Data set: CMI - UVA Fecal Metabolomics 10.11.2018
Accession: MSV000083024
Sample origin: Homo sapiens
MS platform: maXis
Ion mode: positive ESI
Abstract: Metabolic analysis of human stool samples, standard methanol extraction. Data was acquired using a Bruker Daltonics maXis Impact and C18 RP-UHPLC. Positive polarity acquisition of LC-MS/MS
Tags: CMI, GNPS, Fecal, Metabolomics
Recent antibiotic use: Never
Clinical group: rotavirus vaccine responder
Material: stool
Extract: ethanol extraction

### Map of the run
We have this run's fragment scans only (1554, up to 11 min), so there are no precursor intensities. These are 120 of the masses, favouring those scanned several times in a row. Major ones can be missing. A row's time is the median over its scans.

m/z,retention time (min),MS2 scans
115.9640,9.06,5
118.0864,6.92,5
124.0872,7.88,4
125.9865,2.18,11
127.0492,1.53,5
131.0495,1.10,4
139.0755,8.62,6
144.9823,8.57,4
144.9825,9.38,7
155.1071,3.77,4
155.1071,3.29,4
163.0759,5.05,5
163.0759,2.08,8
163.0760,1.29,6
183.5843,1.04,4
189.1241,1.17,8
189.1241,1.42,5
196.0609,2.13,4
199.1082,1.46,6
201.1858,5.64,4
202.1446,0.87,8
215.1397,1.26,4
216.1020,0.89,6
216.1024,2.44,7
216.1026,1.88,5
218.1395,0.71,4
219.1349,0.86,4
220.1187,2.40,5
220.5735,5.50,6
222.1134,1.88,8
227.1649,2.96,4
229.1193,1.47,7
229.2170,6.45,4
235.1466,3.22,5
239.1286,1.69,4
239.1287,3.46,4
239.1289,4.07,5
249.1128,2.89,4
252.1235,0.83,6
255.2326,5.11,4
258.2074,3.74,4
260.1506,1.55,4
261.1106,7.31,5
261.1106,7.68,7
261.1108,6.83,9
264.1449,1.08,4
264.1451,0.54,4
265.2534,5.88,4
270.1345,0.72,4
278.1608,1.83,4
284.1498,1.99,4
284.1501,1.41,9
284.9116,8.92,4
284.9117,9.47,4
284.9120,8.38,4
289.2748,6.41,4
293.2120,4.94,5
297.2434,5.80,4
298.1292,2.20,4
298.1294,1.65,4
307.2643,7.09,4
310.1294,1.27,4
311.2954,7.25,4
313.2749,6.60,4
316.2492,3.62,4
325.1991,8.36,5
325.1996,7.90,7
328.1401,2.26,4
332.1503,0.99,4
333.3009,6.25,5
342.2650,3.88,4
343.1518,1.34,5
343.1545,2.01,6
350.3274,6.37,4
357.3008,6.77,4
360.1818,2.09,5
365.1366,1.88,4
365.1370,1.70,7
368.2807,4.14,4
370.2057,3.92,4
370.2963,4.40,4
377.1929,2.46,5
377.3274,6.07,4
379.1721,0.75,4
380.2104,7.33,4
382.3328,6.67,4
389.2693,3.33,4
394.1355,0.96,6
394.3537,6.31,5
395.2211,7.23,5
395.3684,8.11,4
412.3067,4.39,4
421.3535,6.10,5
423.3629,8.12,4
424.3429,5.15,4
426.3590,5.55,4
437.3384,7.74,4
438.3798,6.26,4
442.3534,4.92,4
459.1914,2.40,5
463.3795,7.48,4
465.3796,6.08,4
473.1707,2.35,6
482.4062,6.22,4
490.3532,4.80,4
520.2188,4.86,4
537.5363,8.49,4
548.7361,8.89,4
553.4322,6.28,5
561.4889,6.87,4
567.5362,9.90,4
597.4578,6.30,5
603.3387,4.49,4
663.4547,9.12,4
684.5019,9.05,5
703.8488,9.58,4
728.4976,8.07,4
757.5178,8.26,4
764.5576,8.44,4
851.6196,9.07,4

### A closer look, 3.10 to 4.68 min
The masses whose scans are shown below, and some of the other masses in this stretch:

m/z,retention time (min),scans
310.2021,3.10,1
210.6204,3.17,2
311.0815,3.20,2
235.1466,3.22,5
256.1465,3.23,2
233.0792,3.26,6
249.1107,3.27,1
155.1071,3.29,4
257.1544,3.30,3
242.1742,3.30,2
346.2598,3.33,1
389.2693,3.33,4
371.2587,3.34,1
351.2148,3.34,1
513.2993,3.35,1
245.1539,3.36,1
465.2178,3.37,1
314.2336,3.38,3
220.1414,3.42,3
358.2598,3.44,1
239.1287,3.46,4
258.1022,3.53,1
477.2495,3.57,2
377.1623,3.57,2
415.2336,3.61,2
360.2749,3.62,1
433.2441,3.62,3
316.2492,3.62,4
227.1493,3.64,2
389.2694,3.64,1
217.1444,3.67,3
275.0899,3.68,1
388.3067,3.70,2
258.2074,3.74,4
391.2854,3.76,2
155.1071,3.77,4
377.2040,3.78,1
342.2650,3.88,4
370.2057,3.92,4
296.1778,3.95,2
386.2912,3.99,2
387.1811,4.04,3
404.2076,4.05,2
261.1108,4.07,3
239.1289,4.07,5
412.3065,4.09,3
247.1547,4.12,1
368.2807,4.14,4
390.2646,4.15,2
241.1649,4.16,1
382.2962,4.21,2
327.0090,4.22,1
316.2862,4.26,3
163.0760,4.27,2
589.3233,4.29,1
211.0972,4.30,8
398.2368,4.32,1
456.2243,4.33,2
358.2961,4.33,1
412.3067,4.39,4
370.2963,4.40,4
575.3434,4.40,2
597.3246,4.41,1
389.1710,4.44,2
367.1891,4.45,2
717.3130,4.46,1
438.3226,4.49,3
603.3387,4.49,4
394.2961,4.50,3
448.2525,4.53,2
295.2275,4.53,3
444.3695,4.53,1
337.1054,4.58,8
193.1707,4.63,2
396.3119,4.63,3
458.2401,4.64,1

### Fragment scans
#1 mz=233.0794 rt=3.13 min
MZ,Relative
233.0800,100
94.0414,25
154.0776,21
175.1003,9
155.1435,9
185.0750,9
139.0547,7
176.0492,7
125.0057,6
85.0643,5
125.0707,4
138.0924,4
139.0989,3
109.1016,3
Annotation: Composition C11H14NaO4+; not identified further. This ion alone may not settle the call.

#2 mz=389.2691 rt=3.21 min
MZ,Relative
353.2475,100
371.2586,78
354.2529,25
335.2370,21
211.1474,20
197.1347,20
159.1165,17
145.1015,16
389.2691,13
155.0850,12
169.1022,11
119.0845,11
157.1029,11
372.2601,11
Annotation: Tentatively 2b-Hydroxycholate, CC(CCC(=O)O)C1CCC2C3C(O)CC4CC(O)C(O)CC4(C)C3CC(O)C12C or a related isomer (C24H40O6, [M+H-2H2O]+). Estimated probability 0.59. Class: Steroids and steroid derivatives.
Peak formulas, by exact mass: 145.1015 C11H13+ | 155.0850 C12H11+ | 159.1165 C12H15+ | 169.1022 C13H13+ | 335.2370 C24H31O+ | 353.2475 C24H33O2+ | 371.2586 C24H35O3+ | 389.2691 C24H37O4+ precursor

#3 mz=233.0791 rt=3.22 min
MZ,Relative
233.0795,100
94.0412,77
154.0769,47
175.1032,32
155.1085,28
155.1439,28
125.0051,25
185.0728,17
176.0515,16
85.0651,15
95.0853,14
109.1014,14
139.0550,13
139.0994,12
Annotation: Tentative composition C11H14NaO4+. A better scan would help confirm this.

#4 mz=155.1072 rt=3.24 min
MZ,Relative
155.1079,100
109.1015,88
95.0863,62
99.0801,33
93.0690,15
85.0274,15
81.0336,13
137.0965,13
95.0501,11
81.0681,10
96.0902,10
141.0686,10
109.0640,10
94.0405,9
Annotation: Composition C9H15O2+; not identified further. A better scan would help confirm this. Estimated probability 0.98.
Peak formulas, by exact mass: 81.0336 C5H5O+ | 95.0501 C6H7O+ | 95.0863 C7H11+ | 99.0801 C6H11O+ | 109.1015 C8H13+ | 137.0965 C9H13O+ | 155.1079 C9H15O2+ precursor
Possible structures for C9H14O2 [M+H]+ (probability): 9% Octahydrocoumarin, trans-(-)-, O=C1CCC2CCCCC2O1 | 5% 5-pentyl-3H-furan-2-one, CCCCCC1=CCC(=O)O1 | 86% not listed

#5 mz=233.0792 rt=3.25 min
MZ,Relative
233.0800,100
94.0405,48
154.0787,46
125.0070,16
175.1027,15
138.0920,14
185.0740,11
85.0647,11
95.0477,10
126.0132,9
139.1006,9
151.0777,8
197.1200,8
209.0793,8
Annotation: Tentative composition C11H14NaO4+. A better scan would help confirm this.

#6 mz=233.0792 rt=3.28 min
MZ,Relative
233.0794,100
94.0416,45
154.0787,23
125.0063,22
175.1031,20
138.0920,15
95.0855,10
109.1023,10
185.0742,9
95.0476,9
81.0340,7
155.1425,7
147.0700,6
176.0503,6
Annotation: Tentative composition C11H14NaO4+.

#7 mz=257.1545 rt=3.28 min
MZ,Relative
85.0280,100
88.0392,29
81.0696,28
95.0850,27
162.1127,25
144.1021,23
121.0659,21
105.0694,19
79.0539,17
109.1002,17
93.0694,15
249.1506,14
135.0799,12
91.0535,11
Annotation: Tentative composition C17H21O2+. A better scan would help confirm this. Estimated probability 0.84.
Peak formulas, by exact mass: 79.0539 C6H7+ | 81.0696 C6H9+ | 85.0280 C4H5O2+ | 91.0535 C7H7+ | 93.0694 C7H9+ | 95.0850 C7H11+ | 105.0694 C8H9+ | 121.0659 C8H9O+ | 135.0799 C9H11O+

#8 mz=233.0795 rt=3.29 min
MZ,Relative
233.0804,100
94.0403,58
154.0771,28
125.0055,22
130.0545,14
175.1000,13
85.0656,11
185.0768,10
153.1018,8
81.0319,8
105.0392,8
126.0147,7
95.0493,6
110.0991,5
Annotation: Tentative composition C11H14NaO4+. A better scan would help confirm this.

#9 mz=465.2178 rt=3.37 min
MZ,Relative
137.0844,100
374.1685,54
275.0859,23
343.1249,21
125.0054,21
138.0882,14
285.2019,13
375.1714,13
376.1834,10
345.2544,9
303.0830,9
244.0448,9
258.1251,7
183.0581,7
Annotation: Tentative composition C22H33N4O5S+. Estimated probability 0.52.
Peak formulas, by exact mass: 125.0054 C6H5OS+ | 137.0844 C8H11NO+• | 258.1251 C14H16N3O2+ | 275.0859 C14H15N2O2S+ | 343.1249 C19H21NO3S+• | 345.2544 C21H33N2O2+ | 376.1834 C20H28N2O3S+•

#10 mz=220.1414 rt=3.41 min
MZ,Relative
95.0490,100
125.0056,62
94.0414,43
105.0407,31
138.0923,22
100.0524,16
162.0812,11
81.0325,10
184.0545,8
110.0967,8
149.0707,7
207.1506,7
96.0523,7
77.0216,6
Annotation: Small ions: 138.0923 C8H12NO+, 110.0967 C7H12N+. No confident formula. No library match.

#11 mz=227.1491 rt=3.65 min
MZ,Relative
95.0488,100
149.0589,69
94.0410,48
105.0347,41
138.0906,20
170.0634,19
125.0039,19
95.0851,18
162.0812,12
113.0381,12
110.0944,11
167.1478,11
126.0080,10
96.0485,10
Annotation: No confident formula. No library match.

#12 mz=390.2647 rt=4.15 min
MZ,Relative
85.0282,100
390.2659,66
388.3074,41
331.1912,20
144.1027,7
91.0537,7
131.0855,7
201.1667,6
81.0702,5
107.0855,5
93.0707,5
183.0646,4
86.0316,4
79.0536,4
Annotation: Composition C23H36NO4+; not identified further. Estimated probability 1.00.
Peak formulas, by exact mass: 81.0702 C6H9+ | 85.0282 C4H5O2+ | 91.0537 C7H7+ | 93.0707 C7H9+ | 107.0855 C8H11+ | 131.0855 C10H11+ | 144.1027 C7H14NO2+ | 183.0646 C9H11O4+ | 331.1912 C20H27O4+ | 390.2659 C23H36NO4+ precursor

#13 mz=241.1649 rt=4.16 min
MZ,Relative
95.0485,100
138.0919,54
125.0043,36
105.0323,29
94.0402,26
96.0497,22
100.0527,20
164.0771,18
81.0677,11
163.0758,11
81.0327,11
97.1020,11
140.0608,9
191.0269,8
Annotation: Small ions: 138.0919 C8H12NO+, 97.1020 C7H13+, 94.0402 C4H4N3+. No confident formula. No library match.

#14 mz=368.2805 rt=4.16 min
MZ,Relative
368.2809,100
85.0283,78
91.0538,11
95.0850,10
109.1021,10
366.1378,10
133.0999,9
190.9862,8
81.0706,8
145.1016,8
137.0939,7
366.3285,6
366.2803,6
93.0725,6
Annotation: Composition C21H38NO4+; not identified further. Estimated probability 0.99.
Peak formulas, by exact mass: 81.0706 C6H9+ | 85.0283 C4H5O2+ | 91.0538 C7H7+ | 95.0850 C7H11+ | 109.1021 C8H13+ | 145.1016 C11H13+ | 368.2809 C21H38NO4+ precursor

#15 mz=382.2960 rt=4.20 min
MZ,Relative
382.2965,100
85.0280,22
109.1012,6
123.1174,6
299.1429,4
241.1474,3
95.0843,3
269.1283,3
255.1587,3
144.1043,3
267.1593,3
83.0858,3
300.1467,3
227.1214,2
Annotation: Composition C22H40NO4+; not identified further. Estimated probability 1.00.
Peak formulas, by exact mass: 83.0858 C6H11+ | 85.0280 C4H5O2+ | 109.1012 C8H13+ | 123.1174 C9H15+ | 255.1587 C14H23O4+ | 267.1593 C15H23O4+

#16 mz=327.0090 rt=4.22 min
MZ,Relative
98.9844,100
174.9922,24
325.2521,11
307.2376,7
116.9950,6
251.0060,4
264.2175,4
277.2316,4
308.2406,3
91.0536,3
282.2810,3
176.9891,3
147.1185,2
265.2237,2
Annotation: C9H19Cl3O4P+; most likely C9H18Cl3O4P as [M+H]+. No structure assigned. Estimated probability 0.94.
Possible structures for C9H18Cl3O4P [M+H]+ (probability): 25% Tris(1-chloro-2-propyl)phosphate, CC(CCl)OP(=O)(OC(C)CCl)OC(C)CCl | 25% Tris(2-chloropropyl) phosphate, CC(Cl)COP(=O)(OCC(C)Cl)OCC(C)Cl | 4% 1-chloropropan-2-yl bis(2-chloropropyl) phosphate, CC(Cl)COP(=O)(OCC(C)Cl)OC(C)CCl | 46% not listed

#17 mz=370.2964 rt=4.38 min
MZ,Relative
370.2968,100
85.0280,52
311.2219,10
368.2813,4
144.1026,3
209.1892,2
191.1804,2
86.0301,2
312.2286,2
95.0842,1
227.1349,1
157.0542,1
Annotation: Level 3: CAR 14:1 | C21H39NO4 | [M+H]+.
Peak formulas, by exact mass: 85.0280 C4H5O2+ | 144.1026 C7H14NO2+ | 191.1804 C14H23+ | 311.2219 C18H31O4+ | 370.2968 C21H40NO4+ precursor

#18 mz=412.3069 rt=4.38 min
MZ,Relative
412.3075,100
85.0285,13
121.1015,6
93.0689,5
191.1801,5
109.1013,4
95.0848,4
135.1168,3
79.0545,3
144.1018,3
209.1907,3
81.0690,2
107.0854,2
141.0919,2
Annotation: Fragments are those of a acylcarnitine. Mass fits CAR 16:2;O, C23H41NO5, as [M+H]+.
Peak formulas, by exact mass: 79.0545 C6H7+ | 85.0285 C4H5O2+ | 95.0848 C7H11+ | 107.0854 C8H11+ | 109.1013 C8H13+ | 121.1015 C9H13+ | 135.1168 C10H15+ | 141.0919 C8H13O2+ | 144.1018 C7H14NO2+ | 191.1801 C14H23+ | 209.1907 C14H25O+ | 412.3075 C23H42NO5+ precursor

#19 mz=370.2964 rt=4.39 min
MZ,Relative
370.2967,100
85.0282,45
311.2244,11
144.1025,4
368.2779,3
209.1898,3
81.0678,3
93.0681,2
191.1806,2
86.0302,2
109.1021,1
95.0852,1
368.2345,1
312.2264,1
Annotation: [M+H]+ of CAR 14:1, C21H39NO4 (rule-based lipid annotation).
Peak formulas, by exact mass: 85.0282 C4H5O2+ | 144.1025 C7H14NO2+ | 209.1898 C14H25O+ | 370.2967 C21H40NO4+ precursor

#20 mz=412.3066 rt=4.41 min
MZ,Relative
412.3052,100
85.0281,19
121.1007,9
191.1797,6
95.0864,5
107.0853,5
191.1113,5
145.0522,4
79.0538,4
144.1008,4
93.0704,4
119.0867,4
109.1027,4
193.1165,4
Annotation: Fragments are those of a acylcarnitine. Mass fits CAR 16:2;O, C23H41NO5, as [M+H]+.
Peak formulas, by exact mass: 79.0538 C6H7+ | 85.0281 C4H5O2+ | 93.0704 C7H9+ | 95.0864 C7H11+ | 107.0853 C8H11+ | 119.0867 C9H11+ | 121.1007 C9H13+ | 145.0522 C9H7NO+• | 191.1797 C14H23+ | 412.3052 C23H42NO5+ precursor

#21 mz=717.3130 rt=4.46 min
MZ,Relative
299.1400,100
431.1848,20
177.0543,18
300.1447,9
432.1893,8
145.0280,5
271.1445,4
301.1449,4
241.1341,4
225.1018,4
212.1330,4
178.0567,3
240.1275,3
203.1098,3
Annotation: Tentatively C=CC1=C(C)C(=Cc2[nH]c(Cc3[nH]c(C=C4NC(=O)C(C)=C4C=C)c(C)c3CCC(=O)O)c(CCC(=O)OC3OCC(O)C(O)C3O)c2C)NC1=O or a related isomer (C38H44N4O10, [M+H]+). Estimated probability 0.52.
Peak formulas, by exact mass: 145.0280 C9H5O2+ | 177.0543 C10H9O3+ | 241.1341 C15H17N2O+ | 271.1445 C16H19N2O2+ | 299.1400 C17H19N2O3+

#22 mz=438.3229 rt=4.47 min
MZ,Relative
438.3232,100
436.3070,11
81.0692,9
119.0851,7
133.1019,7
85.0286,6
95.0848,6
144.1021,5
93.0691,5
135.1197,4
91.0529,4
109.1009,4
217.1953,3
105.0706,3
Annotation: CAR 18:3;O, C25H43NO5, [M+H]+; acylcarnitine by its class-specific fragments.
Peak formulas, by exact mass: 81.0692 C6H9+ | 85.0286 C4H5O2+ | 93.0691 C7H9+ | 95.0848 C7H11+ | 105.0706 C8H9+ | 109.1009 C8H13+ | 119.0851 C9H11+ | 133.1019 C10H13+ | 144.1021 C7H14NO2+ | 217.1953 C16H25+ | 438.3232 C25H44NO5+ precursor

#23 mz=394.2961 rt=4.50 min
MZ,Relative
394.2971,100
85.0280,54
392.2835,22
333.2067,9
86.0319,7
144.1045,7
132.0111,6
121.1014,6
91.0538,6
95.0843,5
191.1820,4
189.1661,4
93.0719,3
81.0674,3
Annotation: Composition C23H40NO4+; not identified further. A better scan would help confirm this. Estimated probability 0.94.
Peak formulas, by exact mass: 85.0280 C4H5O2+ | 91.0538 C7H7+ | 121.1014 C9H13+ | 394.2971 C23H40NO4+ precursor

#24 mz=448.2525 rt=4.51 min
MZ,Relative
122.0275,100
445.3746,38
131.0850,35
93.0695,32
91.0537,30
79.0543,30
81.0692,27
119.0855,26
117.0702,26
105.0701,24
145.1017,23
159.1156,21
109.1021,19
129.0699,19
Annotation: Tentative composition C25H38NO4S+. Estimated probability 0.53.
Peak formulas, by exact mass: 79.0543 C6H7+ | 81.0692 C6H9+ | 91.0537 C7H7+ | 93.0695 C7H9+ | 105.0701 C8H9+ | 109.1021 C8H13+ | 117.0702 C9H9+ | 119.0855 C9H11+ | 122.0275 C3H8NO2S+ | 129.0699 C10H9+ | 131.0850 C10H11+ | 145.1017 C11H13+

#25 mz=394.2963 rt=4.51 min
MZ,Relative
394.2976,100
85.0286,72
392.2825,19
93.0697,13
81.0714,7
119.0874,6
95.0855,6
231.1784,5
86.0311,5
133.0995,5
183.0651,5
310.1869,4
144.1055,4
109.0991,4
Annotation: Composition C23H40NO4+; not identified further. A better scan would help confirm this. Estimated probability 0.94.
Peak formulas, by exact mass: 85.0286 C4H5O2+ | 93.0697 C7H9+ | 95.0855 C7H11+ | 183.0651 C9H11O4+ | 394.2976 C23H40NO4+ precursor

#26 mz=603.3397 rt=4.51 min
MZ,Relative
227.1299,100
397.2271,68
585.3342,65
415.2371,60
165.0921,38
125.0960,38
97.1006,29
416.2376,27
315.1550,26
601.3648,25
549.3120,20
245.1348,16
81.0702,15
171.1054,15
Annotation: Tentative composition C30H51O12+. A better scan would help confirm this.

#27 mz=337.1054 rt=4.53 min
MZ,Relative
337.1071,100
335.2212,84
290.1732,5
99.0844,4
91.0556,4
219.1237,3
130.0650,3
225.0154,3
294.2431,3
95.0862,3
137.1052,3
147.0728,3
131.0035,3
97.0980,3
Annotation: Tentative composition C18H18NaO5+. A better scan would help confirm this.

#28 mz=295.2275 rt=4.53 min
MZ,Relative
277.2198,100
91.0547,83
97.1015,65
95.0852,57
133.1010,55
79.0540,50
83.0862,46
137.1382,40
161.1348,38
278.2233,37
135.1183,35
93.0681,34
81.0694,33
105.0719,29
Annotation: Composition C18H31O3+; not identified further.

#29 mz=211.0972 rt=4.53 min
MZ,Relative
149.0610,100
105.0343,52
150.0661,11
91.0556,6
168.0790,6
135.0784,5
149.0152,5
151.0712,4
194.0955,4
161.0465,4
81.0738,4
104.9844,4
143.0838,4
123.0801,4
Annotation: C11H15O4+; most likely C11H14O4 as [M+H]+. No structure assigned. A better scan would help confirm this. Estimated probability 0.76.
Peak formulas, by exact mass: 105.0343 C7H5O+ | 149.0610 C9H9O2+
Possible structures for C11H14O4 [M+H]+ (probability): 36% 2-(2-Hydroxyethoxy)ethyl benzoate, O=C(OCCOCCO)c1ccccc1 | 3% 2-(methoxymethoxy)ethyl benzoate, COCOCCOC(=O)c1ccccc1 | 61% not listed

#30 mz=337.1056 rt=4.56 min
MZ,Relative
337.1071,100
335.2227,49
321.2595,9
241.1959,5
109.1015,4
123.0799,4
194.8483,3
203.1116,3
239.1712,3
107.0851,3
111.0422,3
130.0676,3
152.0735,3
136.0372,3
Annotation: Tentative composition C18H18NaO5+. A better scan would help confirm this.

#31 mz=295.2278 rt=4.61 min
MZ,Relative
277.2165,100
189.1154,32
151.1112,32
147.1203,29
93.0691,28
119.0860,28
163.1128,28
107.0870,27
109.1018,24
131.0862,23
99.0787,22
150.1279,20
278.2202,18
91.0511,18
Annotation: Composition C18H31O3+; not identified further. Estimated probability 1.00.
Peak formulas, by exact mass: 93.0691 C7H9+ | 109.1018 C8H13+ | 119.0860 C9H11+ | 131.0862 C10H11+ | 151.1112 C10H15O+ | 163.1128 C11H15O+ | 277.2165 C18H29O2+

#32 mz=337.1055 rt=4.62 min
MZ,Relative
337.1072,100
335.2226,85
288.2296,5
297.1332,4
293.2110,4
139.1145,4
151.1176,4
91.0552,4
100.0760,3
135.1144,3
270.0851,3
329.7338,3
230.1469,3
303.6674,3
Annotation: Composition C18H18NaO5+; not identified further. This ion alone may not settle the call.

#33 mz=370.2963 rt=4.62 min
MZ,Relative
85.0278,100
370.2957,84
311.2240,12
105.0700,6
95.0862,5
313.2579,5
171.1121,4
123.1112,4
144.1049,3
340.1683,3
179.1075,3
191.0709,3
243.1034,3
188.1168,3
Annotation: Composition C21H40NO4+; not identified further. A better scan would help confirm this. Estimated probability 0.97.
Peak formulas, by exact mass: 85.0278 C4H5O2+ | 95.0862 C7H11+ | 105.0700 C8H9+ | 370.2957 C21H40NO4+ precursor

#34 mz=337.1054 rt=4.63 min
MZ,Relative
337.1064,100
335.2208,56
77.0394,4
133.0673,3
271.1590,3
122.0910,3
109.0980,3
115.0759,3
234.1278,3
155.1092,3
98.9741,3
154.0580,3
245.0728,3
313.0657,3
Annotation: Composition C18H18NaO5+; not identified further. This ion alone may not settle the call.

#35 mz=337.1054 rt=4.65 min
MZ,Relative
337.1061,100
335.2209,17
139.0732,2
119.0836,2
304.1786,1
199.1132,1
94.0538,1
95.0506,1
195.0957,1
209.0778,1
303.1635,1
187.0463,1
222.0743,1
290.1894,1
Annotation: Tentative composition C18H18NaO5+.

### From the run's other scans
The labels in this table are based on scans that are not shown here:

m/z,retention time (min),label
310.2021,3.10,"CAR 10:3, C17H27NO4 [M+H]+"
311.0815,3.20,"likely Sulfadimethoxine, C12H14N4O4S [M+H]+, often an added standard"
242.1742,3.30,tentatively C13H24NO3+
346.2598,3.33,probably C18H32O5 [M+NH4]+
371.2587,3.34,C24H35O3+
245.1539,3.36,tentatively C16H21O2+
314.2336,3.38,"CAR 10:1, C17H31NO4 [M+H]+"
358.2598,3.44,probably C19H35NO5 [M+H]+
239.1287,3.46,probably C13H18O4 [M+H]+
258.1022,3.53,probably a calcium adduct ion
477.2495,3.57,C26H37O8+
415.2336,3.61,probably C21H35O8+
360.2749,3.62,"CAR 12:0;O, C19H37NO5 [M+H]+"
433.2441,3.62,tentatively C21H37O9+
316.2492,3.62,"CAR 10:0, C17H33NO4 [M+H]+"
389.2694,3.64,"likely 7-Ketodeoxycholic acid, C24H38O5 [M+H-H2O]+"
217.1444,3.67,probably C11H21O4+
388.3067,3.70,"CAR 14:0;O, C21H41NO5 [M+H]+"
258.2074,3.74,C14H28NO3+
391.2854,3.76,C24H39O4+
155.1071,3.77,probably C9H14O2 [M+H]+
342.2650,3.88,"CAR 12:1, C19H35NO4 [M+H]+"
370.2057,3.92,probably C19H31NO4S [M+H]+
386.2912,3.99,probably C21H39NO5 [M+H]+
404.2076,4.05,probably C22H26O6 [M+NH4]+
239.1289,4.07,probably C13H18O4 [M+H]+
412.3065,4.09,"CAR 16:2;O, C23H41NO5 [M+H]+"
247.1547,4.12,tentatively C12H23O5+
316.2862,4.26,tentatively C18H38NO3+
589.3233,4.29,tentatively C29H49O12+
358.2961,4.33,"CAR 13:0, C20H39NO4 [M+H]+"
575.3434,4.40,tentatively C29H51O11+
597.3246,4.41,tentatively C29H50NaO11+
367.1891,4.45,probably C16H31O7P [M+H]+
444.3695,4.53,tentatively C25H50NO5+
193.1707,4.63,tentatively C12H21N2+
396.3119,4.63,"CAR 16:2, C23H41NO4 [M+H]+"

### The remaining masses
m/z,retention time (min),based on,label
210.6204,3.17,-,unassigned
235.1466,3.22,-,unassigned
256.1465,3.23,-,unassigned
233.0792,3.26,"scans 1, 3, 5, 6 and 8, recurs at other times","probably C11H14NaO4+ (perhaps background, or a peak's tail)"
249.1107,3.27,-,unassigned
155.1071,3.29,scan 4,probably C9H15O2+
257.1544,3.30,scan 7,tentatively C17H21O2+
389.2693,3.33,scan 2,"tentatively 2b-Hydroxycholate or an isomer, C24H40O6 [M+H-2H2O]+"
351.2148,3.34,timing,probably [M+Na]+ of the molecule that gives 346.2598 (C18H32O5)
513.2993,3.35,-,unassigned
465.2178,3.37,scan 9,tentatively C22H33N4O5S+
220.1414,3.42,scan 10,unassigned
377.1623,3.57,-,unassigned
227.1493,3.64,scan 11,unassigned
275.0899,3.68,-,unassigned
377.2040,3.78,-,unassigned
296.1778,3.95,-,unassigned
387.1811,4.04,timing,probably [M+H]+ of the molecule that gives 404.2076 (C22H26O6)
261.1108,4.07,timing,probably [M+Na]+ of the molecule that gives 239.1289 (C13H18O4)
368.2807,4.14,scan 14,C21H38NO4+
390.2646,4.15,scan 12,C23H36NO4+
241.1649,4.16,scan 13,unassigned
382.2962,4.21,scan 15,C22H40NO4+
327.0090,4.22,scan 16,probably C9H18Cl3O4P [M+H]+
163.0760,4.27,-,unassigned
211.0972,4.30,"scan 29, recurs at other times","probably C11H14O4 [M+H]+ (perhaps background, or a peak's tail)"
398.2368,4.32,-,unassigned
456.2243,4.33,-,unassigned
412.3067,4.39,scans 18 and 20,"CAR 16:2;O, C23H41NO5 [M+H]+"
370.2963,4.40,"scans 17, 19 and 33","CAR 14:1, C21H39NO4 [M+H]+"
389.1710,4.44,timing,probably [M+Na]+ of the molecule that gives 367.1891 (C16H31O7P)
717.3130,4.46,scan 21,"tentatively C=CC1=C(C)C(=Cc2[nH]c(Cc3[nH]c(C=C4NC(=O)C(C)=C4C=C)c(C)c3CCC(=O)O)c(CCC(=O)OC3OCC(O)C(O)C3O)c2C)NC1=O or an isomer, C38H44N4O10 [M+H]+"
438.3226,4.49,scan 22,"CAR 18:3;O, C25H43NO5 [M+H]+"
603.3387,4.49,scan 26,tentatively C30H51O12+
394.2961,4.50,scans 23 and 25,probably C23H40NO4+
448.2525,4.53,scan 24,tentatively C25H38NO4S+
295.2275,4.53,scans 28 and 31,probably C18H31O3+
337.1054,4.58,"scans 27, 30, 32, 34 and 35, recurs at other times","tentatively C18H18NaO5+ (perhaps background, or a peak's tail)"
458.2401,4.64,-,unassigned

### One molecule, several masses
- At 3.33 min, 2 masses probably come from one molecule, C18H32O5: 346.2598 [M+NH4]+ and 351.2148 [M+Na]+.
- At 4.05 min, 2 masses probably come from one molecule, C22H26O6: 404.2076 [M+NH4]+ and 387.1811 [M+H]+.
- At 4.07 min, 2 masses probably come from one molecule, C13H18O4: 239.1289 [M+H]+ and 261.1108 [M+Na]+.
- At 4.45 min, 2 masses probably come from one molecule, C16H31O7P: 367.1891 [M+H]+ and 389.1710 [M+Na]+.